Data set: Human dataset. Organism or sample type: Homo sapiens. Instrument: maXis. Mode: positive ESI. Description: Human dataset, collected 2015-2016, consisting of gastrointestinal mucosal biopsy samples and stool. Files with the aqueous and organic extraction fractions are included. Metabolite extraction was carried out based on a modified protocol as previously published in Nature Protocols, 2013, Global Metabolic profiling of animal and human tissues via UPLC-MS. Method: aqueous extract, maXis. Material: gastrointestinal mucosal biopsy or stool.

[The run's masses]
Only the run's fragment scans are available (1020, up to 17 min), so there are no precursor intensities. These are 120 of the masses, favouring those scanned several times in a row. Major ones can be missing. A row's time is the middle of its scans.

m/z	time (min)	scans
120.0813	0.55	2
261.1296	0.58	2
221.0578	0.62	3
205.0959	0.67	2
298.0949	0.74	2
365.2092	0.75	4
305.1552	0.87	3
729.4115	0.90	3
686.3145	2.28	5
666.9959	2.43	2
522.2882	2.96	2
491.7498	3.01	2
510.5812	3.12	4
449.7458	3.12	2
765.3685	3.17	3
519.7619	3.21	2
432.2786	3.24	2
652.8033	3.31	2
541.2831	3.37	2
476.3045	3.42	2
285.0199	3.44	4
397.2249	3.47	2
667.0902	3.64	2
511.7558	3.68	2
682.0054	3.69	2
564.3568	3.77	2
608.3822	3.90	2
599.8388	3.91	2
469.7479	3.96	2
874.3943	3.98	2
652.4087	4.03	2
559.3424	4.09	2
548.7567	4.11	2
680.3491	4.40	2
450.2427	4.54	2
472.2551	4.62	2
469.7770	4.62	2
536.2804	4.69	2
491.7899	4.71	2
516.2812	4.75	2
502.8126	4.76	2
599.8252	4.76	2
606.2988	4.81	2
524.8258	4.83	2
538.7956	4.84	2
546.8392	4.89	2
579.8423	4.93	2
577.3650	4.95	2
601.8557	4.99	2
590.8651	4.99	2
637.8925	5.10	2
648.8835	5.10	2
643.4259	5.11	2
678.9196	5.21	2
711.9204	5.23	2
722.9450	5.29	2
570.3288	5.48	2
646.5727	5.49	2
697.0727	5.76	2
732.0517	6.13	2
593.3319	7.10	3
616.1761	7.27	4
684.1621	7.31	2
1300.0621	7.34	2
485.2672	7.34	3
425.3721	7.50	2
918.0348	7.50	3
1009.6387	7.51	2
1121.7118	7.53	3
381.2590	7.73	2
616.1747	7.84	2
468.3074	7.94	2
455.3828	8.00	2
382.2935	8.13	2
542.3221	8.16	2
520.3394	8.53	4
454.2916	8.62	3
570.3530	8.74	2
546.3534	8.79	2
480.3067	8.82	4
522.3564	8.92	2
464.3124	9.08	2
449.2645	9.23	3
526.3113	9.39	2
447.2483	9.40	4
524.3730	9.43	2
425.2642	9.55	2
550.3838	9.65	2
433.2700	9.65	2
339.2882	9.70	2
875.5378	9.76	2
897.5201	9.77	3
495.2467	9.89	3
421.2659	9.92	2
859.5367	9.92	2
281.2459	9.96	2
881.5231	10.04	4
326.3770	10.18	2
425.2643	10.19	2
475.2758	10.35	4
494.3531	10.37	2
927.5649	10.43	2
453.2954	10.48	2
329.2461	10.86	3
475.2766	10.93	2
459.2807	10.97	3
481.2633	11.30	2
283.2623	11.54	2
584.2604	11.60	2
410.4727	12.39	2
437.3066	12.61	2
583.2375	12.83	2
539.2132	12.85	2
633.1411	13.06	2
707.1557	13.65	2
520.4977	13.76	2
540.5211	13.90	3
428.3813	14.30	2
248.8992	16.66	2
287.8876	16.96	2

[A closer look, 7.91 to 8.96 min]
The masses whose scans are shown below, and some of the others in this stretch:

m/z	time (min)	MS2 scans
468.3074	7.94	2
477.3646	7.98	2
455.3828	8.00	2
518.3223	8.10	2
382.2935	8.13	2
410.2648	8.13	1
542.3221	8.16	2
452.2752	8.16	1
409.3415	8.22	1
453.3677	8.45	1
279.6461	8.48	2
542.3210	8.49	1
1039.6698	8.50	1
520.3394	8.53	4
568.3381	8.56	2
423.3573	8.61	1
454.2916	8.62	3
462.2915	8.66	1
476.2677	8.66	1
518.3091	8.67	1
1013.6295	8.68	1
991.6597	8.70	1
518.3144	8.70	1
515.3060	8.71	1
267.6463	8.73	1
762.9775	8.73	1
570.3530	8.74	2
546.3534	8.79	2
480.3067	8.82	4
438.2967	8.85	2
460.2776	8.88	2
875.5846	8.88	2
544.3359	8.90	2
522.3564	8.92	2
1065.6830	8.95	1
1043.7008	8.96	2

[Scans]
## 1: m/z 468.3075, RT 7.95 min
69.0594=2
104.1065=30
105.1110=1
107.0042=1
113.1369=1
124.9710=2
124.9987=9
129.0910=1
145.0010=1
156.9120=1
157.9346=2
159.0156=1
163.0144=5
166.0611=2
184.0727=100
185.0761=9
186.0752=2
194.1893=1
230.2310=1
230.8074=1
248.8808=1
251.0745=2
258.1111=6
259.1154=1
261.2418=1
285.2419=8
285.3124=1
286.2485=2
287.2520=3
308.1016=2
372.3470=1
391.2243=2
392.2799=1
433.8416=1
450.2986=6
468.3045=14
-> LPC 14:0, C22H46NO7P, [M+H]+; lysophosphatidylcholine by its class-specific fragments.
Fragment ions:
- 104.1065: C5H14NO+
- 124.9987: C2H6O4P+
- 163.0144: C5H8O4P+
- 184.0727: C5H15NO4P+
- 285.2419: C17H33O3+ (C5H14NO4P lost)
- 450.2986: C22H45NO6P+ (H2O lost)
- 468.3045: C22H47NO7P+ (precursor)

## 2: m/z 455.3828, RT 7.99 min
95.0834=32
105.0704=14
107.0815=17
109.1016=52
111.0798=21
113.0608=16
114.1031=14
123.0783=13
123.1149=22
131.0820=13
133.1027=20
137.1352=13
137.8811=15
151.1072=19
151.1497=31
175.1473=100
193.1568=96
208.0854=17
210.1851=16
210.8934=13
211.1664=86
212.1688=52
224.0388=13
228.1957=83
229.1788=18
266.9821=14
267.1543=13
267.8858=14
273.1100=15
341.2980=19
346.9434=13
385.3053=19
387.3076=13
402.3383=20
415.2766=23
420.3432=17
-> Best ion formula, uncertain: C26H51N2O4+.

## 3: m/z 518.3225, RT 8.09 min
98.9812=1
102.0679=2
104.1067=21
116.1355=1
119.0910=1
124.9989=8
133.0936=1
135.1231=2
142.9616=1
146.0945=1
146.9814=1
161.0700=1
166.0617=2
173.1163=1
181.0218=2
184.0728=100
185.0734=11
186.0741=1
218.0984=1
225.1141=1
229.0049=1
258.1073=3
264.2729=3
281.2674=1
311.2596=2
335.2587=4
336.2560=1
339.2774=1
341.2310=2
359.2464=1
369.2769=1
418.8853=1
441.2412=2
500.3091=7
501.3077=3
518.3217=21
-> lysophosphatidylcholine; LPC 18:3; C26H48NO7P; [M+H]+. Double-bond position and branching are not determined.
Fragment ions:
- 104.1067: C5H14NO+
- 124.9989: C2H6O4P+
- 184.0728: C5H15NO4P+
- 335.2587: C21H35O3+ (C5H14NO4P lost)
- 518.3217: C26H49NO7P+ (precursor)

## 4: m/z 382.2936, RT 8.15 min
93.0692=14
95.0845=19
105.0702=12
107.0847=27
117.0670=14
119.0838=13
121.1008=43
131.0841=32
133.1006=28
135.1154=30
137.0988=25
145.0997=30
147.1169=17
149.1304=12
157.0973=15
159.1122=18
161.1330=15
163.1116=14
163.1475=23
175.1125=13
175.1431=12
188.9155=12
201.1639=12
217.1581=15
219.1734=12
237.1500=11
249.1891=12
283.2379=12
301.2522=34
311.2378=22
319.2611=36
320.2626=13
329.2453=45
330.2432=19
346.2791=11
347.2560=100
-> Composition C22H40NO4+; not identified further.
Fragment ions:
- 93.0692: C7H9+
- 95.0845: C7H11+
- 105.0702: C8H9+
- 107.0847: C8H11+
- 121.1008: C9H13+
- 133.1006: C10H13+
- 147.1169: C11H15+
- 161.1330: C12H17+
- 163.1116: C11H15O+
- 163.1475: C12H19+
- 201.1639: C15H21+
- 219.1734: C15H23O+ (C7H17NO3 lost)
- 301.2522: C21H33O+
- 311.2378: C22H31O+
- 319.2611: C21H35O2+ (CH5NO2 lost)
- 329.2453: C22H33O2+ (2 H2O + NH3 lost)
- 330.2432: C21H32NO2+
- 347.2560: C22H35O3+ (H2O + NH3 lost)

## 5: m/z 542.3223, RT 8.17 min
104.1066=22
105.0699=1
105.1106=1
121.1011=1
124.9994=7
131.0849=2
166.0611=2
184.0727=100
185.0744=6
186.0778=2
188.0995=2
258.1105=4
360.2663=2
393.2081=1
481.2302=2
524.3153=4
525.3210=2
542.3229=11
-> lysophosphatidylcholine; LPC 20:5; C28H48NO7P; [M+H]+.
Fragment ions:
- 104.1066: C5H14NO+
- 124.9994: C2H6O4P+
- 184.0727: C5H15NO4P+
- 542.3229: C28H49NO7P+ (precursor)

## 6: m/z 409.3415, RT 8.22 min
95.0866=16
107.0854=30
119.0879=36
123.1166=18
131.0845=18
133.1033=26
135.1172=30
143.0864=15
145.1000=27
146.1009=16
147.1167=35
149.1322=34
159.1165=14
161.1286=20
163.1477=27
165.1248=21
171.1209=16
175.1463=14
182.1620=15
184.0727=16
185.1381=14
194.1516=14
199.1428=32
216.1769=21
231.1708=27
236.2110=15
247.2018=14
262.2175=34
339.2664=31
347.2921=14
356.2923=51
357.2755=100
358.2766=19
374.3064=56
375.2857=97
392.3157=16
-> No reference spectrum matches. No formula scored well. Losses from the precursor: NH3 to 392.3157, H2O + NH3 to 374.3064. Fragments with one fitting formula: 163.1477 C12H19+, 159.1165 C12H15+, 149.1322 C11H17+, 147.1167 C11H15+, 145.1000 C11H13+, 135.1172 C10H15+, 131.0845 C10H11+, 123.1166 C9H15+, 107.0854 C8H11+.

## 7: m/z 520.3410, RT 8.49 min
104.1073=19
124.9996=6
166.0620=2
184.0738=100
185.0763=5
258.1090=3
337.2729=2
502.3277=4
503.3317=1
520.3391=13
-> lysophosphatidylcholine; LPC 18:2; C26H50NO7P; [M+H]+.
Fragment ions:
- 104.1073: C5H14NO+
- 124.9996: C2H6O4P+
- 184.0738: C5H15NO4P+
- 520.3391: C26H51NO7P+ (precursor)

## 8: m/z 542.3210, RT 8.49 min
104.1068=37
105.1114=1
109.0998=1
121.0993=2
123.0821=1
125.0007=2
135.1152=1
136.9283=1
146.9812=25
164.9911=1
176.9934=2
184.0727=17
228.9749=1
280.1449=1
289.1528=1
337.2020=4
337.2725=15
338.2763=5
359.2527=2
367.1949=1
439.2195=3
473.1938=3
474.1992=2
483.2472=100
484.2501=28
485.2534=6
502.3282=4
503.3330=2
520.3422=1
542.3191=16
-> Comes out with scan 7, and the two masses fit one molecule, C26H50NO7P, as [M+H]+ there and [M+Na]+ here. The ion is then C26H50NNaO7P+.
Fragment ions:
- 104.1068: C5H14NO+
- 146.9812: C2H5NaO4P+
- 483.2472: C23H41NaO7P+ (C3H9N lost)
- 542.3191: C26H50NNaO7P+ (precursor)

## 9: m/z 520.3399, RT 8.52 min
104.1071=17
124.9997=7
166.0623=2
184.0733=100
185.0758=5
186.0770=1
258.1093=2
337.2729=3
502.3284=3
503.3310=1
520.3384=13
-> Fragments are those of a lysophosphatidylcholine. Mass fits LPC 18:2, C26H50NO7P, as [M+H]+.
Fragment ions:
- 104.1071: C5H14NO+
- 124.9997: C2H6O4P+
- 184.0733: C5H15NO4P+
- 520.3384: C26H51NO7P+ (precursor)

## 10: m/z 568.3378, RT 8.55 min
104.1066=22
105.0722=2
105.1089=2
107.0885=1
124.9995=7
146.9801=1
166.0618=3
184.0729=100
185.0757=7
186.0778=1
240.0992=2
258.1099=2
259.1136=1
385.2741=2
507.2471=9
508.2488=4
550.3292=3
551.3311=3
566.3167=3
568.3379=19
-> lysophosphatidylcholine; LPC 22:6; C30H50NO7P; [M+H]+. Double-bond position and branching are not determined.
Fragment ions:
- 104.1066: C5H14NO+
- 124.9995: C2H6O4P+
- 184.0729: C5H15NO4P+
- 568.3379: C30H51NO7P+ (precursor)

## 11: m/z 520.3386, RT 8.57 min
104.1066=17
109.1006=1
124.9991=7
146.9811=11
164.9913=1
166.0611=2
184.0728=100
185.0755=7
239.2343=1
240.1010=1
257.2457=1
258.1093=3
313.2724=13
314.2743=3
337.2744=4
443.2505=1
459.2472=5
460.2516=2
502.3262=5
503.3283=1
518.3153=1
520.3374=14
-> Ion C26H51NO7P+, likely [M+H]+ of C26H50NO7P; structure open. Class: Glycerophospholipids.
Fragment ions:
- 104.1066: C5H14NO+
- 124.9991: C2H6O4P+
- 184.0728: C5H15NO4P+
- 313.2724: C19H37O3+
- 502.3262: C26H49NO6P+ (H2O lost)
- 520.3374: C26H51NO7P+ (precursor)

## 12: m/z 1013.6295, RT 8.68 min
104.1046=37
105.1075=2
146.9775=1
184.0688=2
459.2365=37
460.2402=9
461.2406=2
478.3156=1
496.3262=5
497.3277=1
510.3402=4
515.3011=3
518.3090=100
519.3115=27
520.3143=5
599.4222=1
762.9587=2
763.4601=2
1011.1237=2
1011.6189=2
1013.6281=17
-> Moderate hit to Ser-CA, CC(CCC(=O)NC(CO)C(=O)O)C1CCC2C3C(O)CC4CC(O)CCC4(C)C3CC(O)C12C; C27H45NO7 as [2M+Na]+. The formula is firmer than the structure. Could also be Ser-aMCA (CC(CCC(=O)NC(CO)C(=O)O)C1CCC2C3C(O)C(O)C4CC(O)CCC4(C)C3CCC12C). Belongs to Lipids and lipid-like molecules > Steroids and steroid derivatives.
Fragment ions:
- 478.3156: C27H44NO6+
- 496.3262: C27H46NO7+
- 1013.6281: C54H90N2NaO14+ (precursor)

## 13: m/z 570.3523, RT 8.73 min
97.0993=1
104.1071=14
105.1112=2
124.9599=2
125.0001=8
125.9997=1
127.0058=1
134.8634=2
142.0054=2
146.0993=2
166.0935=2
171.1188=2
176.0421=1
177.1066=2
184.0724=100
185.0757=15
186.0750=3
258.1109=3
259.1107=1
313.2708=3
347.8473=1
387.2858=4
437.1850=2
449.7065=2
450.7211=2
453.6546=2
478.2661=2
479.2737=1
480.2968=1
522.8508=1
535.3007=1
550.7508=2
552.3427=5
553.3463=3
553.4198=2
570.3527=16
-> LPC 22:5, C30H52NO7P, [M+H]+; lysophosphatidylcholine by its class-specific fragments.
Fragment ions:
- 104.1071: C5H14NO+
- 125.0001: C2H6O4P+
- 184.0724: C5H15NO4P+
- 552.3427: C30H51NO6P+ (H2O lost)
- 570.3527: C30H53NO7P+ (precursor)

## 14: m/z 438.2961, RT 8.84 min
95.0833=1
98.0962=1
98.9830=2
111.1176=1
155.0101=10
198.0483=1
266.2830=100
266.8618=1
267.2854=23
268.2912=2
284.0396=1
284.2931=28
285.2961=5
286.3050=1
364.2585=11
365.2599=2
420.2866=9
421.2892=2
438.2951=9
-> [M+H]+ of C21H44NO6P. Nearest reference: LPE O-16:1; the fit is partial. Belongs to ether lysophosphatidylethanolamine.
Fragment ions:
- 98.0962: C6H12N+
- 98.9830: H4O4P+
- 155.0101: C3H8O5P+
- 266.2830: C18H36N+ (C3H9O6P lost)
- 284.2931: C18H38NO+ (C3H7O5P lost)
- 364.2585: C18H39NO4P+ (C3H6O2 lost)
- 420.2866: C21H43NO5P+ (H2O lost)
- 438.2951: C21H45NO6P+ (precursor)

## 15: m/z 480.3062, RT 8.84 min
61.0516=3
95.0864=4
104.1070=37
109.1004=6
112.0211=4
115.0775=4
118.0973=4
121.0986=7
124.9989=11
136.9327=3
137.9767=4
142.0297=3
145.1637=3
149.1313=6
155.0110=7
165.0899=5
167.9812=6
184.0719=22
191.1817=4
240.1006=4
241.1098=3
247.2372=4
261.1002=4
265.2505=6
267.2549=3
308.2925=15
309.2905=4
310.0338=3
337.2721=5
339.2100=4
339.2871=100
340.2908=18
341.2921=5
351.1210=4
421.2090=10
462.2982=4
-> Composition C23H47NO7P+; not identified further. Class: Glycerophospholipids.
Fragment ions:
- 104.1070: C5H14NO+
- 109.1004: C8H13+
- 124.9989: C2H6O4P+
- 149.1313: C11H17+
- 155.0110: C3H8O5P+
- 165.0899: C10H13O2+
- 184.0719: C5H15NO4P+
- 265.2505: C18H33O+
- 308.2925: C20H38NO+ (C3H9O6P lost)
- 337.2721: C21H37O3+
- 339.2871: C21H39O3+ (C2H8NO4P lost)
- 462.2982: C23H45NO6P+ (H2O lost)

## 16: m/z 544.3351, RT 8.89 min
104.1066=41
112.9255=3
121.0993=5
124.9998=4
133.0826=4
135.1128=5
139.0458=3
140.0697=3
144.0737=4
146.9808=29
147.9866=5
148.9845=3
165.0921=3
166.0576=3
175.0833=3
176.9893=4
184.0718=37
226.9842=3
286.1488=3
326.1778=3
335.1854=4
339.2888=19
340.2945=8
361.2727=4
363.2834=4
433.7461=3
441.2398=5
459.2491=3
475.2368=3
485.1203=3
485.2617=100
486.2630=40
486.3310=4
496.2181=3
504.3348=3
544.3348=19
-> Ion C26H52NNaO7P+, likely [M+Na]+ of C26H52NO7P; structure open. Class: Glycerophospholipids.
Fragment ions:
- 104.1066: C5H14NO+
- 146.9808: C2H5NaO4P+
- 339.2888: C21H39O3+
- 485.2617: C23H43NaO7P+ (C3H9N lost)
- 544.3348: C26H52NNaO7P+ (precursor)

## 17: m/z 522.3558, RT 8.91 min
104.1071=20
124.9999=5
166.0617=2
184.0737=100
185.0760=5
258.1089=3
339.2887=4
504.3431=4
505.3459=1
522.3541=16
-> Elutes with scan 16, and the two masses fit one molecule, C26H52NO7P, as [M+Na]+ there and [M+H]+ here. Fragments are those of a lysophosphatidylcholine. Mass fits LPC 18:1, C26H52NO7P, as [M+H]+.
Fragment ions:
- 104.1071: C5H14NO+
- 124.9999: C2H6O4P+
- 184.0737: C5H15NO4P+
- 339.2887: C21H39O3+ (C5H14NO4P lost)
- 504.3431: C26H51NO6P+ (H2O lost)
- 522.3541: C26H53NO7P+ (precursor)

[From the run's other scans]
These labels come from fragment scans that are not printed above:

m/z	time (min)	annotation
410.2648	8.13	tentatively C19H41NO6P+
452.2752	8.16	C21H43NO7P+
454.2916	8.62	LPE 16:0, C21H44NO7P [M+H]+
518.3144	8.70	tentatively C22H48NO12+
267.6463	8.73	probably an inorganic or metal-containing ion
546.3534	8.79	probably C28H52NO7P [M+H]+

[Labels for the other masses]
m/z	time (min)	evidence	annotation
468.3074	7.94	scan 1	LPC 14:0, C22H46NO7P [M+H]+
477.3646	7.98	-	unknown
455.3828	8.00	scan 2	tentatively C26H51N2O4+
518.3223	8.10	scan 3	LPC 18:3, C26H48NO7P [M+H]+
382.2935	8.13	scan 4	C22H40NO4+
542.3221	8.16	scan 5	LPC 20:5, C28H48NO7P [M+H]+
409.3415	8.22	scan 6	unknown
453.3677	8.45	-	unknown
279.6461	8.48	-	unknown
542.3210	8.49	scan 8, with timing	probably [M+Na]+ of the molecule that gives 520.3394 (LPC 18:2)
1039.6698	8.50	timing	probably [2M+H]+ of the molecule that gives 520.3394 (LPC 18:2)
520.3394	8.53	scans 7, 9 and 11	LPC 18:2, C26H50NO7P [M+H]+
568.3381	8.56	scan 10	LPC 22:6, C30H50NO7P [M+H]+
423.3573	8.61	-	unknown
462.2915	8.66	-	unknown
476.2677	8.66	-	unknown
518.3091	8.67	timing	probably [M+Na]+ of the molecule that gives 1013.6295 (tentatively Ser-CA or an isomer)
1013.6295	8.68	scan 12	tentatively Ser-CA or an isomer, C27H45NO7 [2M+Na]+
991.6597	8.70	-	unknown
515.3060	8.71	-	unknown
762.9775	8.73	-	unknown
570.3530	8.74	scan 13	LPC 22:5, C30H52NO7P [M+H]+
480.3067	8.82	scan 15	C23H47NO7P+
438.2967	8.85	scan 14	tentatively LPE O-16:1 or an isomer, C21H44NO6P [M+H]+
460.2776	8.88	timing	probably [M+Na]+ of the molecule that gives 438.2967 (tentatively LPE O-16:1 or an isomer)
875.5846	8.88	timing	probably [2M+H]+ of the molecule that gives 438.2967 (tentatively LPE O-16:1 or an isomer)
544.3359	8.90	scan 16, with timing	probably [M+Na]+ of the molecule that gives 522.3564 (LPC 18:1)
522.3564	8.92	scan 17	LPC 18:1, C26H52NO7P [M+H]+
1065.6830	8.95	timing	probably [2M+Na]+ of the molecule that gives 522.3564 (LPC 18:1)
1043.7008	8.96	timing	probably [2M+H]+ of the molecule that gives 522.3564 (LPC 18:1)

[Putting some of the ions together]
- At 8.53 min, 3 masses probably come from one molecule, LPC 18:2 (C26H50NO7P): 520.3394 [M+H]+, 542.3210 [M+Na]+ and 1039.6698 [2M+H]+.
- At 8.68 min, 2 masses probably come from one molecule, tentatively Ser-CA or an isomer (C27H45NO7): 1013.6295 [2M+Na]+ and 518.3091 [M+Na]+.
- At 8.85 min, 3 masses probably come from one molecule, tentatively LPE O-16:1 or an isomer (C21H44NO6P): 438.2967 [M+H]+, 460.2776 [M+Na]+ and 875.5846 [2M+H]+.
- At 8.92 min, 4 masses probably come from one molecule, LPC 18:1 (C26H52NO7P): 522.3564 [M+H]+, 544.3359 [M+Na]+, 1043.7008 [2M+H]+ and 1065.6830 [2M+Na]+.